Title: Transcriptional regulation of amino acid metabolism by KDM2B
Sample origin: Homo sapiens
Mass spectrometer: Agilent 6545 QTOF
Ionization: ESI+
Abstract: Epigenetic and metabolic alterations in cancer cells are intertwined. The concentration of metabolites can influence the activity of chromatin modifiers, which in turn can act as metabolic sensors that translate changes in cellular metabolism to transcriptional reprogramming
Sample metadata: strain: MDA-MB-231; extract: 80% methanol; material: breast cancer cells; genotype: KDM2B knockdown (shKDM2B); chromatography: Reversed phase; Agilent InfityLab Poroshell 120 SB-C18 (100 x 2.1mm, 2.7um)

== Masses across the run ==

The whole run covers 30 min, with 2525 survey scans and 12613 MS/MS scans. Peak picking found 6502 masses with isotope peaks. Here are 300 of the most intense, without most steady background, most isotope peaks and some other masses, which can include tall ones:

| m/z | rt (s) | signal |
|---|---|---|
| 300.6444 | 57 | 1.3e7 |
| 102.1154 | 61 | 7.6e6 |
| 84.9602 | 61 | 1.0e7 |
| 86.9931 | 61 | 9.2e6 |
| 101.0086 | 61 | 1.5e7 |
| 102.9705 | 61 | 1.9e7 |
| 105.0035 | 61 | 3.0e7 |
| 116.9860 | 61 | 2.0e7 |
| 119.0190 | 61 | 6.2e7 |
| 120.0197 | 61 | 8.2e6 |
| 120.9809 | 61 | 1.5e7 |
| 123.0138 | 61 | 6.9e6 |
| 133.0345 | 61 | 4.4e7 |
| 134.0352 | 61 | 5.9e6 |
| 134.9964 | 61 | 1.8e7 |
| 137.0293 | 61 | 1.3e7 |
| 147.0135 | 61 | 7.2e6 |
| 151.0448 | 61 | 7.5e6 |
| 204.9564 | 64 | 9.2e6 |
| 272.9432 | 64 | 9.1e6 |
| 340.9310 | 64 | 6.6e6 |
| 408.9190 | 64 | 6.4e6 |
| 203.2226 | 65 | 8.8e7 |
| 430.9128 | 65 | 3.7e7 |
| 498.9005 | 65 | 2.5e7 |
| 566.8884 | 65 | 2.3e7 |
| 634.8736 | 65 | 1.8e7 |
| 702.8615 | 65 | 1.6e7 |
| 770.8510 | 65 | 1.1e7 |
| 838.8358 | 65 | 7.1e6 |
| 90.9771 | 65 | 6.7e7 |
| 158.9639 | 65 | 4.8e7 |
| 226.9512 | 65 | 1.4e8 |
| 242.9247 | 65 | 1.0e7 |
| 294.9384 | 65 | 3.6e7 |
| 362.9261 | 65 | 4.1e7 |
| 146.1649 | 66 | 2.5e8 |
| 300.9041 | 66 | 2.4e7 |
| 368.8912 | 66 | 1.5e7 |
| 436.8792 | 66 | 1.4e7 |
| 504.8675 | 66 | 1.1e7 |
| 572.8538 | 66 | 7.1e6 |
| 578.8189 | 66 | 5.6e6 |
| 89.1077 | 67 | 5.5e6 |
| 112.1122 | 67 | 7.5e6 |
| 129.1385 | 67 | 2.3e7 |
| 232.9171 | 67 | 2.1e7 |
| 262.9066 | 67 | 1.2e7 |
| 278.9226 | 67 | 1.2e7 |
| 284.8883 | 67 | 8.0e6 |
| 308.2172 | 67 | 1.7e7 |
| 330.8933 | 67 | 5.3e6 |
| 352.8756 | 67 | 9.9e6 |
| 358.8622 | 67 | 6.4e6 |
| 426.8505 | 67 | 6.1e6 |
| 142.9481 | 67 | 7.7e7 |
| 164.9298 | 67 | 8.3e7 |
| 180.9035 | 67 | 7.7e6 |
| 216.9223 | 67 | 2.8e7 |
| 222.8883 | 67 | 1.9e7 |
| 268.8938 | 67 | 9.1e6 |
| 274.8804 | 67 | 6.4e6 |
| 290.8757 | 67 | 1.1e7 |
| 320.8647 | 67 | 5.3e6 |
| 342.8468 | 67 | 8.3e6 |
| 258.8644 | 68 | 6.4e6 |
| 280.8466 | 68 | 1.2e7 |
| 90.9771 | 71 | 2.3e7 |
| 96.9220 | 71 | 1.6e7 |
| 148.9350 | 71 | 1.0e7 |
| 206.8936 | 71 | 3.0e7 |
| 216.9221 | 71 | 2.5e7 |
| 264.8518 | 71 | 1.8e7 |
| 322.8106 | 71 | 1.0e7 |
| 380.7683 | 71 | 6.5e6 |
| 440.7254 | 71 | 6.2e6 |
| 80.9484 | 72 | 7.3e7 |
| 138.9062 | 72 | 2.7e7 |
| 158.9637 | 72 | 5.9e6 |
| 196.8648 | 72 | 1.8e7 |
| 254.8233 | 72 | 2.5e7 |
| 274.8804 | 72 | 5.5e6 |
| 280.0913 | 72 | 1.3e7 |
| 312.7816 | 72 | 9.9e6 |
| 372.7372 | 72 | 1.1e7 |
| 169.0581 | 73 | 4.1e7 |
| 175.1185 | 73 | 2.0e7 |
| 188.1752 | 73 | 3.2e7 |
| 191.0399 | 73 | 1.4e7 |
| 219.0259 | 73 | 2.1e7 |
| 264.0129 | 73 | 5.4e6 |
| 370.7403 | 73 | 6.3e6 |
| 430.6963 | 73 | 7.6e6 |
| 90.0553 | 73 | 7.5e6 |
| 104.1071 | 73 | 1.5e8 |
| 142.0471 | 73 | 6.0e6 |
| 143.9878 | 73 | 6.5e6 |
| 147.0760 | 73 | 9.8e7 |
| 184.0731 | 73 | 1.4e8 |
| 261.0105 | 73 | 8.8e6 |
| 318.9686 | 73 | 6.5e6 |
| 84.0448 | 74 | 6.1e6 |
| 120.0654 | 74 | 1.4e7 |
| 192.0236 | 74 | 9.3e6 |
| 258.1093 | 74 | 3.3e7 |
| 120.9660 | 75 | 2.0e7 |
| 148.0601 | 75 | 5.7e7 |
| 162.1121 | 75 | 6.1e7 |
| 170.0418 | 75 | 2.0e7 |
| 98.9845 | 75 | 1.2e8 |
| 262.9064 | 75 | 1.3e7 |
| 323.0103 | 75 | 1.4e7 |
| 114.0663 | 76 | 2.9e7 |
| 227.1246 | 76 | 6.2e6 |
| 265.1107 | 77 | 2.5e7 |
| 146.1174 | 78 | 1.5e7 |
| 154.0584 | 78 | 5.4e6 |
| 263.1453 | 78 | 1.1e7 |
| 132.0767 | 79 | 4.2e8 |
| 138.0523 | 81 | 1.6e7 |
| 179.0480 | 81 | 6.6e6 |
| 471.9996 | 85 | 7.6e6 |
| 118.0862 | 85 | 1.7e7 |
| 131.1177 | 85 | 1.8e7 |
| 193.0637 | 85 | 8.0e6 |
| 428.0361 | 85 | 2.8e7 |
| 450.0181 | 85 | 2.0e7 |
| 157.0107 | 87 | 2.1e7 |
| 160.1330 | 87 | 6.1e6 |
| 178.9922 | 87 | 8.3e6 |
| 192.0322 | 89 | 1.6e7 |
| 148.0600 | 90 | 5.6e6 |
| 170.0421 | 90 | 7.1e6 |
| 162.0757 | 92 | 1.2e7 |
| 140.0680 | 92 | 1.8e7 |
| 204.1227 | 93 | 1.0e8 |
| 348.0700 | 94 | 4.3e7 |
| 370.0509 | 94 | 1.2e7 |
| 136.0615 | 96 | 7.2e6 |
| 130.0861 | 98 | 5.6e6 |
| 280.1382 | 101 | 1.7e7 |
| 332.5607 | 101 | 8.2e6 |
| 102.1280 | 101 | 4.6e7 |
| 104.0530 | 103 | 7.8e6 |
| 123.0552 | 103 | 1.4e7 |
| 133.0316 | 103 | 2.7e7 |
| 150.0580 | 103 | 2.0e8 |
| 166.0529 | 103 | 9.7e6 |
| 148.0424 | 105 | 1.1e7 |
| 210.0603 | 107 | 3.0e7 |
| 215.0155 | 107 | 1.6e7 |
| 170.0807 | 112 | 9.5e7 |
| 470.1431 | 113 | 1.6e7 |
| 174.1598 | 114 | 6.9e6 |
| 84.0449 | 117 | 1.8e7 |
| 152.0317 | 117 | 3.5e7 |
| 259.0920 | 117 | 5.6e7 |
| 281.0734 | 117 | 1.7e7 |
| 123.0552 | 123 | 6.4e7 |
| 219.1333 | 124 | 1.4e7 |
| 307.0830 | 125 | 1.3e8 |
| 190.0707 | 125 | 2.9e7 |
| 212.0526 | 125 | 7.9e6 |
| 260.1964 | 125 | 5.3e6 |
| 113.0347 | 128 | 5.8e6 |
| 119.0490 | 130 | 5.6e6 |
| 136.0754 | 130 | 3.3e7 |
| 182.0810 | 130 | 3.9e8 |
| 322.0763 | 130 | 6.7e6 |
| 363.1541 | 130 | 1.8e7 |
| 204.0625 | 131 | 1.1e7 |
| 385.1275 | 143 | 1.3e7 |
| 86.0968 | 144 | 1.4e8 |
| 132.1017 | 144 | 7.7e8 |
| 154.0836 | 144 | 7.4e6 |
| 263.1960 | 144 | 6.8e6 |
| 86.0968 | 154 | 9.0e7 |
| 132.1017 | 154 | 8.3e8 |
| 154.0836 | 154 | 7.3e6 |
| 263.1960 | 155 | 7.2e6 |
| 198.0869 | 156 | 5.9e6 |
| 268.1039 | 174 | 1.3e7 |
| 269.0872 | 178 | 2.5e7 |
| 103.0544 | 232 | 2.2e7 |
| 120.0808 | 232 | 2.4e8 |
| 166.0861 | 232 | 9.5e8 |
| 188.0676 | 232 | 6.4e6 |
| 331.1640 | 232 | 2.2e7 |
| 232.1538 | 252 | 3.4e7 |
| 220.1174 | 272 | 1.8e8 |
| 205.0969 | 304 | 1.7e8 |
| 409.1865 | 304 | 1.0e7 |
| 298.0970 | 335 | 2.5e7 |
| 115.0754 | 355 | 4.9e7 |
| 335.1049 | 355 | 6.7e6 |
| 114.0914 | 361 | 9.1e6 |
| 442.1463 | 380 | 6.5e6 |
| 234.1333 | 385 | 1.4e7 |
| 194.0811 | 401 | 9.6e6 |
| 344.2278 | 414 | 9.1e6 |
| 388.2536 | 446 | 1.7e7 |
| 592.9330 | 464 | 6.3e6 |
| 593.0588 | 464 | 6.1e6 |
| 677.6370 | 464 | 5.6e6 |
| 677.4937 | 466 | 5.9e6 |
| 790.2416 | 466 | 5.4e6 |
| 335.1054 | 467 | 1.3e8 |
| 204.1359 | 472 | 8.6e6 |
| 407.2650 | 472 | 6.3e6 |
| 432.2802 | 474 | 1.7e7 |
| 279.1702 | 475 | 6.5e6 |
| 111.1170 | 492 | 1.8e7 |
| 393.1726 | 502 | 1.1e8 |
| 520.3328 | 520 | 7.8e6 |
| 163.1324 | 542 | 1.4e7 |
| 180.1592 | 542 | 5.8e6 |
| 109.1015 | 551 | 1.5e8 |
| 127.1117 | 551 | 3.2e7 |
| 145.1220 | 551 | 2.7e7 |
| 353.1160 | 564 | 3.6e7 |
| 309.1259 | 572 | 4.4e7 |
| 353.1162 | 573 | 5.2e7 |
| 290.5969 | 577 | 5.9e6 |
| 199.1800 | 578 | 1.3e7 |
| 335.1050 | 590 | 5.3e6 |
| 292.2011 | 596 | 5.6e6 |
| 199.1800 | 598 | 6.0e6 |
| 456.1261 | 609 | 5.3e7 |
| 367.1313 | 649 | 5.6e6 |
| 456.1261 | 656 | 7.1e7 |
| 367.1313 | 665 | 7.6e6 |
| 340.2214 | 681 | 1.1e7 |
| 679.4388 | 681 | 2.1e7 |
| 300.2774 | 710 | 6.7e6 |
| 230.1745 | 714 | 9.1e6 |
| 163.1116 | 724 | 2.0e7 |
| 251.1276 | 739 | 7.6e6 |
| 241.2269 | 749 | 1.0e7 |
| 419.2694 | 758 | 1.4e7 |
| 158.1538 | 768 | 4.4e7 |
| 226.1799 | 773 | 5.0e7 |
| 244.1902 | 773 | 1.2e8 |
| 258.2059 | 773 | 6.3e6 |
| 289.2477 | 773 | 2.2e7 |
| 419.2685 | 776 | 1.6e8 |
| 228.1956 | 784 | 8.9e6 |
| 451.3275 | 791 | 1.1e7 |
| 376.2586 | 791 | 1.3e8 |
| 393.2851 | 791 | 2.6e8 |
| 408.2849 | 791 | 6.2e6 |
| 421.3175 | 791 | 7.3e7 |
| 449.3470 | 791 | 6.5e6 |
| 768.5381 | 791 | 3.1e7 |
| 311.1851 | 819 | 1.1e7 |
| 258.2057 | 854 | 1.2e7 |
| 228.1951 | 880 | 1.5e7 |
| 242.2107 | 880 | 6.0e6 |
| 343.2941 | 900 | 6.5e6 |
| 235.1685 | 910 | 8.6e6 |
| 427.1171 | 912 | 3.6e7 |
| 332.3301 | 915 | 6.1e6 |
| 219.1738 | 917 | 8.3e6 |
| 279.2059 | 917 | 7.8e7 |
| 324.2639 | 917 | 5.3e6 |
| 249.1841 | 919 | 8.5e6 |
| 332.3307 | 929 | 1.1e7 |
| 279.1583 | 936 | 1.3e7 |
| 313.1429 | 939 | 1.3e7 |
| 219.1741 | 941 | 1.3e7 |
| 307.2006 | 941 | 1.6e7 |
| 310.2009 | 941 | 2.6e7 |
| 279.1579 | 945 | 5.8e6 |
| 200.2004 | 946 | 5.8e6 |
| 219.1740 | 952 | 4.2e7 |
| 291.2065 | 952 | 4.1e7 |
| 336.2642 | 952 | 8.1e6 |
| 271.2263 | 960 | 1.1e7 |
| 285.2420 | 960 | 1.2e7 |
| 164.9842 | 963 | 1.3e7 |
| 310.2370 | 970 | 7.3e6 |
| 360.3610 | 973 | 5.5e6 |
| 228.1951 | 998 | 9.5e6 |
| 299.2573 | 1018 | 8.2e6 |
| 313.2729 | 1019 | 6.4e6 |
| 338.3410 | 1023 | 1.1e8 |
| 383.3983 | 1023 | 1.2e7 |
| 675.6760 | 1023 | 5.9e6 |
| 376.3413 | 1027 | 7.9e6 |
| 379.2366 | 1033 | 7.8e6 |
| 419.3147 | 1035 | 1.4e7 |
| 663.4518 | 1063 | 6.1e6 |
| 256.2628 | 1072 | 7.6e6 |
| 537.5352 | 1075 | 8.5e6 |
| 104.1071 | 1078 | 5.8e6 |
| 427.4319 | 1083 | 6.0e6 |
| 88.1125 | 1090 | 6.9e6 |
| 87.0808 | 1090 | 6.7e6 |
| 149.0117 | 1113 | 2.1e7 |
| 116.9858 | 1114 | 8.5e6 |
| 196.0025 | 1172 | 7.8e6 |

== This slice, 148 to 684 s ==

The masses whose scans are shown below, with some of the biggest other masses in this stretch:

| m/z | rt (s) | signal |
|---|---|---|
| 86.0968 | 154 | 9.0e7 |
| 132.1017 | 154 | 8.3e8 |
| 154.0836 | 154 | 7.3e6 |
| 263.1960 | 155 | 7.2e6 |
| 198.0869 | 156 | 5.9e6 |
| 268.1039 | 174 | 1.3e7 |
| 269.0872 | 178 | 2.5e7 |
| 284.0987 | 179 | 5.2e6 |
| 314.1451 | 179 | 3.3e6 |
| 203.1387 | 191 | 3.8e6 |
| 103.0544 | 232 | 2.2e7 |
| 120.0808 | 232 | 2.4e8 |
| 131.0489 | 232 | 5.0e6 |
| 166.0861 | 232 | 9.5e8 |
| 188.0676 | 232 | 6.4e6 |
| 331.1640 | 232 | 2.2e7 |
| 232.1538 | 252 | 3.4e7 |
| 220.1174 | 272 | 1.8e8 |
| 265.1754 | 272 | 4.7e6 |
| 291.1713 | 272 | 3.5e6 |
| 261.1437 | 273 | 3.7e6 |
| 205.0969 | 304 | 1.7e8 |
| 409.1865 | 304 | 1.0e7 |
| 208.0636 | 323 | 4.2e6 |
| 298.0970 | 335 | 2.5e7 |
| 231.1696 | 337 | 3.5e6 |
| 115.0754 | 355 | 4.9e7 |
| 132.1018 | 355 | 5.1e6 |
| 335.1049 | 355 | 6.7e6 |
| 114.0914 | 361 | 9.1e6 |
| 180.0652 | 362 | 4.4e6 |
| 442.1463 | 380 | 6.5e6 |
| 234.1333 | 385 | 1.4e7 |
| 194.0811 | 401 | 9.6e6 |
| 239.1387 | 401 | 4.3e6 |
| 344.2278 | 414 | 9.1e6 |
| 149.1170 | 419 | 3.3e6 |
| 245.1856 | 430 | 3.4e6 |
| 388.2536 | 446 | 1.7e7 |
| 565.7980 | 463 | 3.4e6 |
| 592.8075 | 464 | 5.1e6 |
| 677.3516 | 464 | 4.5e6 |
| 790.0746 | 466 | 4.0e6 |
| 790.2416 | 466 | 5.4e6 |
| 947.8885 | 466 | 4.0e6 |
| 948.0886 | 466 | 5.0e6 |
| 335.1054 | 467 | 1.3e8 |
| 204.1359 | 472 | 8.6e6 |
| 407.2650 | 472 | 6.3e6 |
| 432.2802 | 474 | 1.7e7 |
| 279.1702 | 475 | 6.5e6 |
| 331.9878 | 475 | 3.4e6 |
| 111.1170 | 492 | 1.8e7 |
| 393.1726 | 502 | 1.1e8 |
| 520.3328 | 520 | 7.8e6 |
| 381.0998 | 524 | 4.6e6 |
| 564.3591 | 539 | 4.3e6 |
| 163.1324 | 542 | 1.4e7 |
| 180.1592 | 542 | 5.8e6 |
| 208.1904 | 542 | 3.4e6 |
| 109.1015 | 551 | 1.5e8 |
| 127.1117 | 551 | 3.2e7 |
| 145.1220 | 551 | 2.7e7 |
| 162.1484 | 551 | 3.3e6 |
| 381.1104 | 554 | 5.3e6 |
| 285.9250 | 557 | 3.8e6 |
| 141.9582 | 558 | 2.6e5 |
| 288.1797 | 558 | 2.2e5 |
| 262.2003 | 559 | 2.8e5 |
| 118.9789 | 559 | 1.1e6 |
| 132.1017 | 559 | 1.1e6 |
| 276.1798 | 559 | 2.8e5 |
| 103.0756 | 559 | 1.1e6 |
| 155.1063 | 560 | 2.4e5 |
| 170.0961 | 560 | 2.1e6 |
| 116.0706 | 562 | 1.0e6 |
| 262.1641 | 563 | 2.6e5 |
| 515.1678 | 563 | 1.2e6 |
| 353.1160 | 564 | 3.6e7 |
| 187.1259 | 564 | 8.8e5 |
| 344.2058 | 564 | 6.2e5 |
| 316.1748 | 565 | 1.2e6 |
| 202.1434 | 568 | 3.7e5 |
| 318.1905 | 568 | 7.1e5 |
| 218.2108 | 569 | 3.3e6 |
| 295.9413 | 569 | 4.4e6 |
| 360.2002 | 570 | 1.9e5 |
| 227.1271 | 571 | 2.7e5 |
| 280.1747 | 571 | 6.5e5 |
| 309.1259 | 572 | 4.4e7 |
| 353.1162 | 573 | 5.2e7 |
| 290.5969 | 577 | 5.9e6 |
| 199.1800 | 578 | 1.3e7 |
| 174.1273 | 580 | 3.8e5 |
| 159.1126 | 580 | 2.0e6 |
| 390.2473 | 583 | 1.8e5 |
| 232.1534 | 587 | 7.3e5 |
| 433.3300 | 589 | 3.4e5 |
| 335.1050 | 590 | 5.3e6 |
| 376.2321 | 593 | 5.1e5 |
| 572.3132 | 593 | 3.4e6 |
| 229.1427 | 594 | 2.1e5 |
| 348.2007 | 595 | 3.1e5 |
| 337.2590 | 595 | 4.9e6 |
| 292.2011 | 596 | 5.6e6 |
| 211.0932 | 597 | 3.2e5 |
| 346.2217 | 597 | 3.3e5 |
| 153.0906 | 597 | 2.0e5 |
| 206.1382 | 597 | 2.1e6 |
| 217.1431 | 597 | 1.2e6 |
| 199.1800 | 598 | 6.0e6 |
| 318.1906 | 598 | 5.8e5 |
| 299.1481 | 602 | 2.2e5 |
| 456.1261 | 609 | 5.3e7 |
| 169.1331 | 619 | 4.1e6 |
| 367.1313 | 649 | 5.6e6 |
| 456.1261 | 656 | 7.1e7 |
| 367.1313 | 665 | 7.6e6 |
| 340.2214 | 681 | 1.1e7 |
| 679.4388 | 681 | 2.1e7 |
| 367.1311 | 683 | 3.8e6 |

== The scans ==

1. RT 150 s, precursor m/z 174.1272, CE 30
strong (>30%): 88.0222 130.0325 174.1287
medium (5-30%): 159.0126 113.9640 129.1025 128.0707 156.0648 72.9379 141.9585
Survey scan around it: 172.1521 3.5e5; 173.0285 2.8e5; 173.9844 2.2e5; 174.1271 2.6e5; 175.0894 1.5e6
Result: Tentative composition C12H16N+. The call may need more than this one scan. Much of the strong signal is not assigned to this ion.

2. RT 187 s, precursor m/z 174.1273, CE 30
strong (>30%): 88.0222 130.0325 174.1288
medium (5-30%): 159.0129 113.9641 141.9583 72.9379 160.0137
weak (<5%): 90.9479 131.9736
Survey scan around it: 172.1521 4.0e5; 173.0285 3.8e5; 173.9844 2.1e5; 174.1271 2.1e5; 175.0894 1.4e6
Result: Tentative composition C12H16N+. The call may need more than this one scan. Much of the strong signal is not assigned to this ion. The spectrum may be mixed.

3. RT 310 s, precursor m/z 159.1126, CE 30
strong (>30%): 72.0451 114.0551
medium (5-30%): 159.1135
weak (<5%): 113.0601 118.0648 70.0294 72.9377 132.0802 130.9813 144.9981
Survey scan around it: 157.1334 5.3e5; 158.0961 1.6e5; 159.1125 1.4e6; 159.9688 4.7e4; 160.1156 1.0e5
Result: The ion is C7H15N2O2+. May be an in-source fragment.
Peaks: 72.0451 C3H6NO+; 114.0551 C5H8NO2+; 159.1135 C7H15N2O2+ (precursor)

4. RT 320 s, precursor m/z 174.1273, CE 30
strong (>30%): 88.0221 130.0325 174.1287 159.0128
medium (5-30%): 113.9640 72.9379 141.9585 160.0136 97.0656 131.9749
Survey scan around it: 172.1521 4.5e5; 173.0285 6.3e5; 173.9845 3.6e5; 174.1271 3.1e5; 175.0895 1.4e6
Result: Tentative composition C12H16N+. This ion alone may not settle the call. Much of the strong signal is not assigned to this ion. The spectrum may be mixed.

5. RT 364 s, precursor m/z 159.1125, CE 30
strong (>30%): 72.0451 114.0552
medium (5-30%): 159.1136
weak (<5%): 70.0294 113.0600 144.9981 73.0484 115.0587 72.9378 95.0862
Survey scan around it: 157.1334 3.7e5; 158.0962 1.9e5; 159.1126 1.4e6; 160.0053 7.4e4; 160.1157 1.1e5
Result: The ion is C7H15N2O2+.
Peaks: 72.0451 C3H6NO+; 114.0552 C5H8NO2+; 159.1136 C7H15N2O2+ (precursor)

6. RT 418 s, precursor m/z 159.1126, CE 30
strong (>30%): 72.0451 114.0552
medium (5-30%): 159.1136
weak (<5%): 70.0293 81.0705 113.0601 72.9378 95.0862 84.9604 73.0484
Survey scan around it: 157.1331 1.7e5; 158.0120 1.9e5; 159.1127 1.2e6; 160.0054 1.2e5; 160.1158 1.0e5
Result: Tentatively N,N-dimethylmorpholine-4-carboxamide, CN(C)C(=O)N1CCOCC1 or a related isomer (C7H14N2O2, [M+H]+).
Peaks: 72.0451 C3H6NO+; 114.0552 C5H8NO2+; 159.1136 C7H15N2O2+ (precursor)
Ranked candidates for C7H14N2O2 [M+H]+: N,N-dimethylmorpholine-4-carboxamide, CN(C)C(=O)N1CCOCC1 0.39; other 0.61

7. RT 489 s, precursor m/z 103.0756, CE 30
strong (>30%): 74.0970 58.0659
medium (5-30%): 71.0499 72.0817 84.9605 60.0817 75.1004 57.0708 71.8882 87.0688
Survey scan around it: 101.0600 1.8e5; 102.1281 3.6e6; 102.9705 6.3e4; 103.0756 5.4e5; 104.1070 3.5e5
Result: Tentative composition C5H11O2+.

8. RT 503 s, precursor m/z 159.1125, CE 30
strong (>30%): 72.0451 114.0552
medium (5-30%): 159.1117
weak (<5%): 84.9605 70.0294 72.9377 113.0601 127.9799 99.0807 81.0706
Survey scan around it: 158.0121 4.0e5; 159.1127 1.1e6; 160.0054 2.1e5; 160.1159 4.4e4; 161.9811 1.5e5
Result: Tentatively N,N-dimethylmorpholine-4-carboxamide, CN(C)C(=O)N1CCOCC1 (C7H14N2O2, [M+H]+).
Peaks: 72.0451 C3H6NO+; 114.0552 C5H8NO2+; 159.1117 C7H15N2O2+ (precursor)
Ranked candidates for C7H14N2O2 [M+H]+: N,N-dimethylmorpholine-4-carboxamide, CN(C)C(=O)N1CCOCC1 0.55; other 0.45

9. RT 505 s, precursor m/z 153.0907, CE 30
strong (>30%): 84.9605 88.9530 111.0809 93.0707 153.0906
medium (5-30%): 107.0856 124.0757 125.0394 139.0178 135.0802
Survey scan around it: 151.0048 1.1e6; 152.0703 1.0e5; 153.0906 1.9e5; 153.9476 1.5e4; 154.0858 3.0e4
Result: Likely formula C9H12O2 ([M+H]+, ion C9H13O2+).

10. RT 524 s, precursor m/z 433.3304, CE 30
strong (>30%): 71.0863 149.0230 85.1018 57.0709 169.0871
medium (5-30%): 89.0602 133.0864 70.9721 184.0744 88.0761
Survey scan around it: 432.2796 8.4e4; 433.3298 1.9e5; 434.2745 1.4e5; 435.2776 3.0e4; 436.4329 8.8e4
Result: Likely formula C27H44O4 ([M+H]+, ion C27H45O4+). Class: Benzene and substituted derivatives.
Peaks: 57.0709 C4H9+; 71.0863 C5H11+; 85.1018 C6H13+; 149.0230 C8H5O3+; 169.0871 C9H13O3+
Ranked candidates for C27H44O4 [M+H]+: CC(C)CCCCCCCOC(=O)c1ccccc1C(=O)OCCCCCCC(C)C 0.14; 2-O-decyl 1-O-nonyl benzene-1,2-dicarboxylate, CCCCCCCCCCOC(=O)c1ccccc1C(=O)OCCCCCCCCC 0.09; other 0.77

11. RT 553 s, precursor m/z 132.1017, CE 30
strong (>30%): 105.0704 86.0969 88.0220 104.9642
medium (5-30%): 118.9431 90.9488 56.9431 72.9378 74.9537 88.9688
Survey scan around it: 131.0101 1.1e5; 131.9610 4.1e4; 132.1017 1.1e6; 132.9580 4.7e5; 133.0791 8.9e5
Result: The ion is C6H14NO2+. Much of the strong signal is not assigned to this ion.

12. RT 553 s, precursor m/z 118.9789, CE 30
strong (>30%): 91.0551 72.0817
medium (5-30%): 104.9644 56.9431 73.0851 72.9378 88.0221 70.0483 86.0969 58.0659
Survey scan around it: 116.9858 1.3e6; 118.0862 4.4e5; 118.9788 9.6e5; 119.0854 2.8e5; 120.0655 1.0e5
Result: Likely inorganic or metal-containing ion. A better scan would help confirm this.

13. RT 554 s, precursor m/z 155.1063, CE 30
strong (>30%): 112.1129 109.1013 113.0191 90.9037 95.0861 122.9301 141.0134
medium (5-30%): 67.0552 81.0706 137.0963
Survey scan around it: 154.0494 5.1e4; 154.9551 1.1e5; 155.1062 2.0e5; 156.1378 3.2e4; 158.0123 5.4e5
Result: Likely formula C9H14O2 ([M+H]+, ion C9H15O2+). Much of the strong signal is not assigned to this ion.

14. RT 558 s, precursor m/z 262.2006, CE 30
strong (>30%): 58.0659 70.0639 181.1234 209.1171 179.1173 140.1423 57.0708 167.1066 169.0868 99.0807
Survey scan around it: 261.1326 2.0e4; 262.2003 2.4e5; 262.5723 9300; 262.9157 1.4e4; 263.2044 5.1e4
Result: Tentative composition C13H28NO4+.

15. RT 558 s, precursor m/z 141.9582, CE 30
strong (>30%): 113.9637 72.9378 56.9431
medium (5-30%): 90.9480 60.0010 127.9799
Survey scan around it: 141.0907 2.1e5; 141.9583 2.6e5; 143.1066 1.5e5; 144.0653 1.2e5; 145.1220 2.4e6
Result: Likely inorganic or metal-containing ion.

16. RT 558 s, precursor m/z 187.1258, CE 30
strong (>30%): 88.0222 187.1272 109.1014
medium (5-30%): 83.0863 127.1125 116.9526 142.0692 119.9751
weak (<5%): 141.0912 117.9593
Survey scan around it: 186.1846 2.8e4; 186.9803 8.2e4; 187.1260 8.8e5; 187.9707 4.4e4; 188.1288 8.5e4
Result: Tentatively 3-cyclohexyl-1,1-dimethylthiourea, CN(C)C(=S)NC1CCCCC1 (C9H18N2S, [M+H]+).
Peaks: 83.0863 C6H11+; 88.0222 C3H6NS+; 109.1014 C8H13+; 142.0692 C7H12NS+; 187.1272 C9H19N2S+ (precursor)
Ranked candidates for C9H18N2S [M+H]+: 3-cyclohexyl-1,1-dimethylthiourea, CN(C)C(=S)NC1CCCCC1 0.60; other 0.40

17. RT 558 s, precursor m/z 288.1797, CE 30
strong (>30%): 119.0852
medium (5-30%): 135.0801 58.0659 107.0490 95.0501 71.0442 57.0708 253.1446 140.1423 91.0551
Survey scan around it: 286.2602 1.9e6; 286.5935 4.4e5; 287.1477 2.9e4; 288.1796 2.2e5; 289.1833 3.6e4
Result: Likely formula C14H22O5 ([M+NH4]+, ion C14H26NO5+).
Peaks: 57.0708 C4H9+; 91.0551 C7H7+; 95.0501 C6H7O+; 107.0490 C7H7O+; 119.0852 C9H11+; 135.0801 C9H11O+; 253.1446 C14H21O4+

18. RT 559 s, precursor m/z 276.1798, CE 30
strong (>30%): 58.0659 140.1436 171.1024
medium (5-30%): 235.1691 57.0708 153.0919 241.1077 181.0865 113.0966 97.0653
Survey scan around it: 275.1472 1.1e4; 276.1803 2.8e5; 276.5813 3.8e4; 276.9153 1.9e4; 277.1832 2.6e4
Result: Tentative composition C13H26NO5+. A better scan would help confirm this.
Peaks: 57.0708 C4H9+; 58.0659 C3H8N+; 97.0653 C6H9O+; 113.0966 C7H13O+; 140.1436 C9H18N+; 171.1024 C9H15O3+; 181.0865 C10H13O3+

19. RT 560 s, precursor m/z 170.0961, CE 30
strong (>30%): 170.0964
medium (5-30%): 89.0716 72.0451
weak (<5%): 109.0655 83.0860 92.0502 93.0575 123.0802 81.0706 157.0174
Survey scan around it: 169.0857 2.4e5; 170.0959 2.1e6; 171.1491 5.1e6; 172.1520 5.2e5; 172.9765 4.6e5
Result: The ion is C12H12N+.

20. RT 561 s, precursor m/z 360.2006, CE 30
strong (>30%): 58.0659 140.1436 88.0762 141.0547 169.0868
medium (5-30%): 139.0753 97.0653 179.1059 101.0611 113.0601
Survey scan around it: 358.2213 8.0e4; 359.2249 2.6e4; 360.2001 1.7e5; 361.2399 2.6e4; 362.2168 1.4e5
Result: Tentative composition C17H30NO7+.
Peaks: 58.0659 C3H8N+; 88.0762 C4H10NO+; 97.0653 C6H9O+; 113.0601 C6H9O2+; 139.0753 C8H11O2+; 140.1436 C9H18N+; 141.0547 C7H9O3+; 169.0868 C9H13O3+

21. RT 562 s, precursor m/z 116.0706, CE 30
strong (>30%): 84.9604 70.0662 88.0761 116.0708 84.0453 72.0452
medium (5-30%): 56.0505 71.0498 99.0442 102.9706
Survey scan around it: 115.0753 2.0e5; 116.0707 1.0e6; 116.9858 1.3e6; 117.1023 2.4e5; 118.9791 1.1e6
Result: Likely formula C5H9NO2 ([M+H]+, ion C5H10NO2+). A better scan would help confirm this.
Peaks: 56.0505 C3H6N+; 70.0662 C4H8N+; 71.0498 C4H7O+; 72.0452 C3H6NO+; 84.0453 C4H6NO+; 88.0761 C4H10NO+; 99.0442 C5H7O2+; 116.0708 C5H10NO2+ (precursor)

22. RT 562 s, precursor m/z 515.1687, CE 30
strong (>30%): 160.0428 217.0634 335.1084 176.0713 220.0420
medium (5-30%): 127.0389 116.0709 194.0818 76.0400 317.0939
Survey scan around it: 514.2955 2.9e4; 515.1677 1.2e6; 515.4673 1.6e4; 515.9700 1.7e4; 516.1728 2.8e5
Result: Mass differences fit C6H12O6 to 335.1084. Fragments with one fitting formula: 127.0389 C6H7O3+, 116.0709 C5H10NO2+, 76.0400 C2H6NO2+.

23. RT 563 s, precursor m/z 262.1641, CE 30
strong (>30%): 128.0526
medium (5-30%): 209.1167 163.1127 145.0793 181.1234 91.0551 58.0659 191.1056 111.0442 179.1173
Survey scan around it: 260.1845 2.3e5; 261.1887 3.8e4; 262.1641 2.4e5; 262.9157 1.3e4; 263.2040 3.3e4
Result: Tentative composition C12H24NO5+. Much of the strong signal is not assigned to this ion.

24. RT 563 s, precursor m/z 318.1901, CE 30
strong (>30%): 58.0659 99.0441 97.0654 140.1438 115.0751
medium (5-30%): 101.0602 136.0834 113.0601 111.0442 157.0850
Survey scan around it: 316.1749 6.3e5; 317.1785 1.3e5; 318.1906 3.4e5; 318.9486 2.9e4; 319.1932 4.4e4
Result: Tentative composition C15H28NO6+.
Peaks: 58.0659 C3H8N+; 97.0654 C6H9O+; 99.0441 C5H7O2+; 101.0602 C5H9O2+; 111.0442 C6H7O2+; 113.0601 C6H9O2+; 115.0751 C6H11O2+; 140.1438 C9H18N+

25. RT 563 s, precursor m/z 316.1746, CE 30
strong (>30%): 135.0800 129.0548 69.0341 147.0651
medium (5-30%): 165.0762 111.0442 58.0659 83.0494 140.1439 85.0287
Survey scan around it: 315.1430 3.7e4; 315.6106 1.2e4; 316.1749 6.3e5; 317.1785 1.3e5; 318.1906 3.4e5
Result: Likely formula C15H22O6 ([M+NH4]+, ion C15H26NO6+).
Peaks: 69.0341 C4H5O+; 83.0494 C5H7O+; 85.0287 C4H5O2+; 111.0442 C6H7O2+; 129.0548 C6H9O3+; 135.0800 C9H11O+; 147.0651 C6H11O4+; 165.0762 C6H13O5+

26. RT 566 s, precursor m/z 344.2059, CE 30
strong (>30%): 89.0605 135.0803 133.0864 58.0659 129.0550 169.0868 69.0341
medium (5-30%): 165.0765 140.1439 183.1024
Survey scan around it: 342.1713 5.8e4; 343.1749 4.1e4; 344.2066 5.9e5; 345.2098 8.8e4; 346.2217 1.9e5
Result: The ion is C17H30NO6+.
Peaks: 69.0341 C4H5O+; 89.0605 C4H9O2+; 129.0550 C6H9O3+; 133.0864 C6H13O3+; 135.0803 C9H11O+; 165.0765 C6H13O5+; 169.0868 C9H13O3+; 183.1024 C10H15O3+

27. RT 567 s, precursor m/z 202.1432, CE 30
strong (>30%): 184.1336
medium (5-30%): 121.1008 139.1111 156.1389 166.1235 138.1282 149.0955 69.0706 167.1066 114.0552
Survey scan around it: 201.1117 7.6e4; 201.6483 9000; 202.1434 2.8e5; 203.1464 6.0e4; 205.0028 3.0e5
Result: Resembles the [M+H]+ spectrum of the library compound (CCCC(C)CC(CN)CC(=O)O, m/z 188.1645); the precursor differs by +O -H2. (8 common, 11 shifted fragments) Ion C10H20NO3+, neutral C10H19NO3. The link is tentative.
Peaks: 69.0706 C5H9+; 114.0552 C5H8NO2+; 166.1235 C10H16NO+; 167.1066 C10H15O2+; 184.1336 C10H18NO2+

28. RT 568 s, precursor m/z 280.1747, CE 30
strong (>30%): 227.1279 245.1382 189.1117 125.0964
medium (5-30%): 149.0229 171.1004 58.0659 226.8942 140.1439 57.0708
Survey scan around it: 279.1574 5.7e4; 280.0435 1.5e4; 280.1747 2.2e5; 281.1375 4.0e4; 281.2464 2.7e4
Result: Likely formula C12H22O6 ([M+NH4]+, ion C12H26NO6+).
Peaks: 57.0708 C4H9+; 125.0964 C8H13O+; 189.1117 C9H17O4+; 227.1279 C12H19O4+; 245.1382 C12H21O5+

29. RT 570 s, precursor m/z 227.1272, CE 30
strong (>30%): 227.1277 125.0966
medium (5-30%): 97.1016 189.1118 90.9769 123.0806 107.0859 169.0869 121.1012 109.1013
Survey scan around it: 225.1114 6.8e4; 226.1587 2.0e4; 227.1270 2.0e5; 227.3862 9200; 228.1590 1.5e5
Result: Elutes with scan 28, which has this ion among its fragments, so it may be a piece formed before the scan. From this scan alone: The ion is C12H19O4+.
Peaks: 97.1016 C7H13+; 107.0859 C8H11+; 109.1013 C8H13+; 121.1012 C9H13+; 123.0806 C8H11O+; 125.0966 C8H13O+; 169.0869 C9H13O3+; 189.1118 C9H17O4+; 227.1277 C12H19O4+ (precursor)

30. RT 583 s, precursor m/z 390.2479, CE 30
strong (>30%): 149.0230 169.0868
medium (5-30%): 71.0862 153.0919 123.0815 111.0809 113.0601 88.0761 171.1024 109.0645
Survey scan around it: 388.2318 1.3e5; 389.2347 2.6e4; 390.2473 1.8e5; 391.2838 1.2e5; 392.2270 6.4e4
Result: The ion is C19H36NO7+.
Peaks: 71.0862 C5H11+; 109.0645 C7H9O+; 111.0809 C7H11O+; 113.0601 C6H9O2+; 123.0815 C8H11O+; 149.0230 C8H5O3+; 153.0919 C9H13O2+; 169.0868 C9H13O3+; 171.1024 C9H15O3+

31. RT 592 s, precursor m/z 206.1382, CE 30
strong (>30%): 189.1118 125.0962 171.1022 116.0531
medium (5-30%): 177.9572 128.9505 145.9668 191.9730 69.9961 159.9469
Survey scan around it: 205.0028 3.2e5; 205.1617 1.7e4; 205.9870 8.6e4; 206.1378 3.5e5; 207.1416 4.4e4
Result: Likely formula C9H16O4 ([M+NH4]+, ion C9H20NO4+).
Peaks: 125.0962 C8H13O+; 171.1022 C9H15O3+; 189.1118 C9H17O4+
Ranked candidates for C9H16O4 [M+NH4]+: Azelaic acid, O=C(O)CCCCCCCC(=O)O 0.15; other 0.85

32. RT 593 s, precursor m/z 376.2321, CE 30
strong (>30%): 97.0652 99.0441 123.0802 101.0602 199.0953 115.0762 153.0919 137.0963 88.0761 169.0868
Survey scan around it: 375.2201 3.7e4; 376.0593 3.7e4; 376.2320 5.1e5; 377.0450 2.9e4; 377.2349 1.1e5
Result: The ion is C18H34NO7+.
Peaks: 97.0652 C6H9O+; 99.0441 C5H7O2+; 101.0602 C5H9O2+; 115.0762 C6H11O2+; 123.0802 C8H11O+; 137.0963 C9H13O+; 153.0919 C9H13O2+; 169.0868 C9H13O3+

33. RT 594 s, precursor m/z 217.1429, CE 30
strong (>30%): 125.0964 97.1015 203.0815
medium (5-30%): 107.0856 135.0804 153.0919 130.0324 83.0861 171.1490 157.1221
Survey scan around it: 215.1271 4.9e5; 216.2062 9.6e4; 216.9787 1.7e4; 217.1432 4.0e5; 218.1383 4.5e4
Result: Likely formula C11H20O4 ([M+H]+, ion C11H21O4+).
Peaks: 83.0861 C6H11+; 97.1015 C7H13+; 107.0856 C8H11+; 125.0964 C8H13O+; 135.0804 C9H11O+; 153.0919 C9H13O2+; 157.1221 C9H17O2+
Ranked candidates for C11H20O4 [M+H]+: Dimethyl azelate, COC(=O)CCCCCCCC(=O)OC 0.21; other 0.79

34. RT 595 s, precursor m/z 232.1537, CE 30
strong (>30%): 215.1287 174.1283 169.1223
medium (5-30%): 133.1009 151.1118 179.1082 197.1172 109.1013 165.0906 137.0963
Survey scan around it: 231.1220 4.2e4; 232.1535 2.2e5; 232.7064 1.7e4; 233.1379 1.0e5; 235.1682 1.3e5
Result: Likely formula C11H18O4 ([M+NH4]+, ion C11H22NO4+).
Peaks: 109.1013 C8H13+; 133.1009 C10H13+; 137.0963 C9H13O+; 151.1118 C10H15O+; 165.0906 C10H13O2+; 169.1223 C10H17O2+; 197.1172 C11H17O3+; 215.1287 C11H19O4+

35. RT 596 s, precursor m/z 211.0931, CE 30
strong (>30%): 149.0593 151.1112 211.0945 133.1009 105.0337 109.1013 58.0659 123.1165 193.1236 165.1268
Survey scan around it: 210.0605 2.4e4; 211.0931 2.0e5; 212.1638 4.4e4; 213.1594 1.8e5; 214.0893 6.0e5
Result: Elutes with scan 31, and the two masses fit one molecule, C9H16O4, as [M+NH4]+ there and [M+Na]+ here. Without that clue: Fragments with one fitting formula: 109.1013 C8H13+.

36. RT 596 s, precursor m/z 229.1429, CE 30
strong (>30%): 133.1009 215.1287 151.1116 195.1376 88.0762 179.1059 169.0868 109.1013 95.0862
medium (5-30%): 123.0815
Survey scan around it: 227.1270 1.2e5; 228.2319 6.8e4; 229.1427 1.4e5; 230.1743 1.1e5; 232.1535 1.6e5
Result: Likely formula C12H20O4 ([M+H]+, ion C12H21O4+).
Peaks: 95.0862 C7H11+; 109.1013 C8H13+; 123.0815 C8H11O+; 133.1009 C10H13+; 151.1116 C10H15O+; 169.0868 C9H13O3+; 215.1287 C11H19O4+

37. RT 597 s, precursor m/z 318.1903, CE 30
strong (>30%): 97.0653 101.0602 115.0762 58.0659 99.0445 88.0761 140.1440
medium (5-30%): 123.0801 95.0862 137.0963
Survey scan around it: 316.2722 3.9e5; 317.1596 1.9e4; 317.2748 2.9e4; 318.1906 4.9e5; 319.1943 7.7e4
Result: The ion is C15H28NO6+.
Peaks: 95.0862 C7H11+; 97.0653 C6H9O+; 99.0445 C5H7O2+; 101.0602 C5H9O2+; 115.0762 C6H11O2+; 123.0801 C8H11O+; 137.0963 C9H13O+

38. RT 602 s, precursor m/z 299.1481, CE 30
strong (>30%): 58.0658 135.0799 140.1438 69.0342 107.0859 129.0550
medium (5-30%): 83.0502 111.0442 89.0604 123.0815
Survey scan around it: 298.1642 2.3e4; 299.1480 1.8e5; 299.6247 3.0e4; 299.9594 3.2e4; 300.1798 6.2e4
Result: Tentative composition C15H23O6+. The call may need more than this one scan.
Peaks: 69.0342 C4H5O+; 83.0502 C5H7O+; 89.0604 C4H9O2+; 107.0859 C8H11+; 111.0442 C6H7O2+; 123.0815 C8H11O+; 129.0550 C6H9O3+; 135.0799 C9H11O+

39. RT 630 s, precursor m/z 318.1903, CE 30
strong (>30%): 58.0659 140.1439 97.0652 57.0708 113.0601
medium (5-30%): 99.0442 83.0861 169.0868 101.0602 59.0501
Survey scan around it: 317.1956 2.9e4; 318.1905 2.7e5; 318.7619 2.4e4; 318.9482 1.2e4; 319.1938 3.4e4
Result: The ion is C15H28NO6+.
Peaks: 57.0708 C4H9+; 59.0501 C3H7O+; 83.0861 C6H11+; 97.0652 C6H9O+; 99.0442 C5H7O2+; 101.0602 C5H9O2+; 113.0601 C6H9O2+; 169.0868 C9H13O3+

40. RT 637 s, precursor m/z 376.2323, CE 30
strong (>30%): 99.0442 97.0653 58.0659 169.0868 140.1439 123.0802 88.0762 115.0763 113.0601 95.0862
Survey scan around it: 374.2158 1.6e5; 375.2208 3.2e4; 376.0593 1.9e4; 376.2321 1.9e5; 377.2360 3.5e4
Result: The ion is C18H34NO7+.
Peaks: 95.0862 C7H11+; 97.0653 C6H9O+; 99.0442 C5H7O2+; 113.0601 C6H9O2+; 115.0763 C6H11O2+; 123.0802 C8H11O+; 169.0868 C9H13O3+

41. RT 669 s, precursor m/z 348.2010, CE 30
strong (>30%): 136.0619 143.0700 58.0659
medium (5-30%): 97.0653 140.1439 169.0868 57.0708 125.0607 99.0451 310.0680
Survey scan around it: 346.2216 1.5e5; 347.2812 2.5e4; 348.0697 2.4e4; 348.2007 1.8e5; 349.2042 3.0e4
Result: Tentative composition C16H30NO7+.
Peaks: 57.0708 C4H9+; 58.0659 C3H8N+; 97.0653 C6H9O+; 99.0451 C5H7O2+; 125.0607 C7H9O2+; 140.1439 C9H18N+; 143.0700 C7H11O3+; 169.0868 C9H13O3+
Ranked candidates for C16H29NO7 [M+H]+: CC(COC(=O)C(C)(C)N)OC(C)(C)C(=O)CCC(=O)OCCO 0.13; other 0.87

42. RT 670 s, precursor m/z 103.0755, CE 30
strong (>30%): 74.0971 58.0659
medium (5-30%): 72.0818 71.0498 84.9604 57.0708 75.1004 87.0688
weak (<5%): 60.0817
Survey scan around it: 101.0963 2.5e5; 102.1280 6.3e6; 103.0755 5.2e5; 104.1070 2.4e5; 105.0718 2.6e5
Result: Tentative composition C5H11O2+.

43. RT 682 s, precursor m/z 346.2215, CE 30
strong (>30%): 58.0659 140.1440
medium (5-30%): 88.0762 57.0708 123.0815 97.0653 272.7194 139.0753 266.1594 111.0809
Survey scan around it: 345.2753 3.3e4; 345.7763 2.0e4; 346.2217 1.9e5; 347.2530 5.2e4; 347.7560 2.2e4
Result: Tentative composition C17H32NO6+.
Peaks: 57.0708 C4H9+; 58.0659 C3H8N+; 88.0762 C4H10NO+; 97.0653 C6H9O+; 111.0809 C7H11O+; 123.0815 C8H11O+; 139.0753 C8H11O2+; 140.1440 C9H18N+

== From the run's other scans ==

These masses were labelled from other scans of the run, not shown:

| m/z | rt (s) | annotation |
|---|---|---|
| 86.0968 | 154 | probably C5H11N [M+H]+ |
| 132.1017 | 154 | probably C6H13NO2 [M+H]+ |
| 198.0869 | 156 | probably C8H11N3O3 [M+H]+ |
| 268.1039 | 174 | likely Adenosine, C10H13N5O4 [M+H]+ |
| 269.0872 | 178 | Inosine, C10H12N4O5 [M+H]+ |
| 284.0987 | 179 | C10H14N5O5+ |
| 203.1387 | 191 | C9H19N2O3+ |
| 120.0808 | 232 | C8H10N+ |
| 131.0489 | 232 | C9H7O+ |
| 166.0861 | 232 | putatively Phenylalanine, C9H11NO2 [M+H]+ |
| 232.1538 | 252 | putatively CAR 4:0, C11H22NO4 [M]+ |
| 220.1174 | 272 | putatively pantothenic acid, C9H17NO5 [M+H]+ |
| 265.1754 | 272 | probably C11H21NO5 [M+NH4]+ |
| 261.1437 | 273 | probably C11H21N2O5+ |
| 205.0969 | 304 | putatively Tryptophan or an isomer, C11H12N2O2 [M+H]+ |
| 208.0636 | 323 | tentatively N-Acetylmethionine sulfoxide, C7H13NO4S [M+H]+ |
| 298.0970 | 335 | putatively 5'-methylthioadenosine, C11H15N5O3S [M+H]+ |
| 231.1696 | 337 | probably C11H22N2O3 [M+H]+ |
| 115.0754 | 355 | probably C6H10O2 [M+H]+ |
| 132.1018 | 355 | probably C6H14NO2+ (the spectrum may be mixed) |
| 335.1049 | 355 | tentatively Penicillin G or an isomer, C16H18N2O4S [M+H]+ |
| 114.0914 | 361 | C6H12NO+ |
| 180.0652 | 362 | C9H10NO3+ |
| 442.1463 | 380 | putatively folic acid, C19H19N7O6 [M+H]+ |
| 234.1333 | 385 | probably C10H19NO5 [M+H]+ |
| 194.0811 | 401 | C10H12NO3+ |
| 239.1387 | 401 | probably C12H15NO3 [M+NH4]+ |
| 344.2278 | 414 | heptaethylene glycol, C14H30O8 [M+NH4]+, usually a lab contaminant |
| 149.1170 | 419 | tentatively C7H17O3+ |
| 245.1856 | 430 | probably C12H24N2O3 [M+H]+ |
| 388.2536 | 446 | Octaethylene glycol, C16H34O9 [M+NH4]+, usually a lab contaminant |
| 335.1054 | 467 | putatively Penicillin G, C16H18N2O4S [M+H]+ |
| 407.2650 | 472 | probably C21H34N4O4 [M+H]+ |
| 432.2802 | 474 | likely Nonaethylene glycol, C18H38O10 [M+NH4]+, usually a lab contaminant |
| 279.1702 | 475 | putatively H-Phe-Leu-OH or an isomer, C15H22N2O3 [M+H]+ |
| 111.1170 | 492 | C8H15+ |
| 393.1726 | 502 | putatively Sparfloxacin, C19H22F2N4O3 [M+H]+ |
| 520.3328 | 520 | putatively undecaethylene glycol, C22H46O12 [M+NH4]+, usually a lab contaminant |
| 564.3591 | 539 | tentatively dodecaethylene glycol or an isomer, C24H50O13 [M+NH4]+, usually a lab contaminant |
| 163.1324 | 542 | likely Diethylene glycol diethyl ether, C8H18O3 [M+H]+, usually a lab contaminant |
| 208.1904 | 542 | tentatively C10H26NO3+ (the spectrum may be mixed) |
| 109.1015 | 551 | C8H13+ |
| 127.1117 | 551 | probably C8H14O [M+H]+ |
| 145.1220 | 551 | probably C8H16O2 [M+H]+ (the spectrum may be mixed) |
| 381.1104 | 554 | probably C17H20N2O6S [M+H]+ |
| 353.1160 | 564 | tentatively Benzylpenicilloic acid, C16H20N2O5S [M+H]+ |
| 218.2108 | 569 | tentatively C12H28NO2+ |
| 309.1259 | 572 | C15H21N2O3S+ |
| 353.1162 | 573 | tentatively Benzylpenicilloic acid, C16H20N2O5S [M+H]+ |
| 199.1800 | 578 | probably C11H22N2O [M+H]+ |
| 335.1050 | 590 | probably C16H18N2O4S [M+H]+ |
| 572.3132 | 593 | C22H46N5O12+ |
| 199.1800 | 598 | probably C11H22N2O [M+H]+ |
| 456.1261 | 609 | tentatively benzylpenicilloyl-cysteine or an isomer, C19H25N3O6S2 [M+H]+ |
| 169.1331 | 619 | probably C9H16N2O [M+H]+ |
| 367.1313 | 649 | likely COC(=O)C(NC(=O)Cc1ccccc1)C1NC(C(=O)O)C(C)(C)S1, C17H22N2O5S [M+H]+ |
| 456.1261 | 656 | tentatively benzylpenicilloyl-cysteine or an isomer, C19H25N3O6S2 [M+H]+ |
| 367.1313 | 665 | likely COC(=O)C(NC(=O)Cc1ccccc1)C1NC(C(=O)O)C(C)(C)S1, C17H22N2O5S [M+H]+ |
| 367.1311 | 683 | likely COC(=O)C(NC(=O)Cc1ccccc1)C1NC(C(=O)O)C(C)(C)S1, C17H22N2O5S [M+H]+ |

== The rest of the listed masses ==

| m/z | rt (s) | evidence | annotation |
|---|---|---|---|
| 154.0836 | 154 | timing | probably [M+Na]+ of the molecule that gives 132.1017 (C6H13NO2) |
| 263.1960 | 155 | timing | probably [2M+H]+ of the molecule that gives 132.1017 (C6H13NO2) |
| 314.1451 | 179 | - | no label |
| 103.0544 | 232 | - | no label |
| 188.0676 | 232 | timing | probably [M+Na]+ of the molecule that gives 166.0861 (putatively Phenylalanine) |
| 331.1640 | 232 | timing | probably [2M+H]+ of the molecule that gives 166.0861 (putatively Phenylalanine) |
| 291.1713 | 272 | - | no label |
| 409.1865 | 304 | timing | probably [2M+H]+ of the molecule that gives 205.0969 (putatively Tryptophan or an isomer) |
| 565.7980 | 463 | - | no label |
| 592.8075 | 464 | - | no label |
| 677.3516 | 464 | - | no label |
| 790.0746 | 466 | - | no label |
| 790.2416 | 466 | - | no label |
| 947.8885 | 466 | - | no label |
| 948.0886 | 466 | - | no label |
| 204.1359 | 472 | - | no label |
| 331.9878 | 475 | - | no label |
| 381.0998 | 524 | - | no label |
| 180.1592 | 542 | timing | probably [M+NH4]+ of the molecule that gives 163.1324 (likely Diethylene glycol diethyl ether), usually a lab contaminant |
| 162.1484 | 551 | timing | probably [M+NH4]+ of the molecule that gives 145.1220 (C8H16O2) |
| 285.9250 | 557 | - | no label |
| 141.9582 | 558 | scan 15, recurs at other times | probably an inorganic or metal-containing ion (perhaps background, or a peak's tail) |
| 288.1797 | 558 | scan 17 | probably C14H22O5 [M+NH4]+ |
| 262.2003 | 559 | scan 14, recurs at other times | tentatively C13H28NO4+ (perhaps background, or a peak's tail) |
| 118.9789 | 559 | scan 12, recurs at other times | probably an inorganic or metal-containing ion (perhaps background, or a peak's tail) |
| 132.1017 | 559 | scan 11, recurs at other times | probably C6H14NO2+ (the spectrum may be mixed) (perhaps background, or a peak's tail) |
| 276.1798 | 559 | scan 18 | tentatively C13H26NO5+ |
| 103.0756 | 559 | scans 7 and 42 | tentatively C5H11O2+ |
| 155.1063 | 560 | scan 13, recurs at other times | probably C9H14O2 [M+H]+ (the spectrum may be mixed) (perhaps background, or a peak's tail) |
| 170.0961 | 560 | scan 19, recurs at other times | probably C12H12N+ (perhaps background, or a peak's tail) |
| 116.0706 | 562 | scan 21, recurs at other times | probably C5H9NO2 [M+H]+ (perhaps background, or a peak's tail) |
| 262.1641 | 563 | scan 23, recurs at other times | tentatively C12H24NO5+ (the spectrum may be mixed) (perhaps background, or a peak's tail) |
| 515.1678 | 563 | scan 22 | no label |
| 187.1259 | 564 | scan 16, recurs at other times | tentatively 3-cyclohexyl-1,1-dimethylthiourea, C9H18N2S [M+H]+ (perhaps background, or a peak's tail) |
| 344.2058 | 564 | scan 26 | C17H30NO6+ |
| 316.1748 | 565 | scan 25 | probably C15H22O6 [M+NH4]+ |
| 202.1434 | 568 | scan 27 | probably C10H19NO3 [M+H]+ |
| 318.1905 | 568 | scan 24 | tentatively C15H28NO6+ |
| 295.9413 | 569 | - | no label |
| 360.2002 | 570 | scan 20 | tentatively C17H30NO7+ |
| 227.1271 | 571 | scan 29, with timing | C12H19O4+, probably an in-source fragment of the molecule that gives 280.1747 (C12H22O6) |
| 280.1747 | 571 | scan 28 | probably C12H22O6 [M+NH4]+ |
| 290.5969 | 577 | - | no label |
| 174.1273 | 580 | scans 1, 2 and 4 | tentatively C12H16N+ (the spectrum may be mixed) |
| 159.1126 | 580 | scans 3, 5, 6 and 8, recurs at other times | tentatively N,N-dimethylmorpholine-4-carboxamide or an isomer, C7H14N2O2 [M+H]+ (perhaps background, or a peak's tail) |
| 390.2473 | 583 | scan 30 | C19H36NO7+ |
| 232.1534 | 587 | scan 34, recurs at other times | probably C11H18O4 [M+NH4]+ (perhaps background, or a peak's tail) |
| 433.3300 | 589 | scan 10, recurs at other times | probably C27H44O4 [M+H]+ (perhaps background, or a peak's tail) |
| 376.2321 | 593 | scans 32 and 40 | C18H34NO7+ |
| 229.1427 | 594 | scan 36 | probably C12H20O4 [M+H]+ |
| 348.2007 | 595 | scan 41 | tentatively C16H30NO7+ |
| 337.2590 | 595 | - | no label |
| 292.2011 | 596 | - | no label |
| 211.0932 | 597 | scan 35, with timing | probably [M+Na]+ of the molecule that gives 206.1382 (C9H16O4) |
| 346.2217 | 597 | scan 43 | tentatively C17H32NO6+ |
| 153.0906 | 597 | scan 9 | probably C9H12O2 [M+H]+ |
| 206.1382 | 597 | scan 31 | probably C9H16O4 [M+NH4]+ |
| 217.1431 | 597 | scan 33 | probably C11H20O4 [M+H]+ |
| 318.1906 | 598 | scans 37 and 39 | C15H28NO6+ |
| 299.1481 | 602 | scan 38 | tentatively C15H23O6+ |
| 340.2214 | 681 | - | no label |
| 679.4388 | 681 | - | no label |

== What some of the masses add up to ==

- At 154 s, 3 masses probably come from one molecule, C6H13NO2: 132.1017 [M+H]+, 154.0836 [M+Na]+ and 263.1960 [2M+H]+.
- At 232 s, 3 masses probably come from one molecule, putatively Phenylalanine (C9H11NO2): 166.0861 [M+H]+, 188.0676 [M+Na]+ and 331.1640 [2M+H]+.
- At 304 s, 2 masses probably come from one molecule, putatively Tryptophan or an isomer (C11H12N2O2): 205.0969 [M+H]+ and 409.1865 [2M+H]+.
- At 542 s, 2 masses probably come from one molecule, likely Diethylene glycol diethyl ether (C8H18O3), usually a lab contaminant: 163.1324 [M+H]+ and 180.1592 [M+NH4]+.
- At 551 s, 2 masses probably come from one molecule, C8H16O2: 145.1220 [M+H]+ and 162.1484 [M+NH4]+.
- At 571 s, 2 masses probably come from one molecule, C12H22O6: 280.1747 [M+NH4]+ and 227.1271 fragment.
- At 597 s, 2 masses probably come from one molecule, C9H16O4: 206.1382 [M+NH4]+ and 211.0932 [M+Na]+.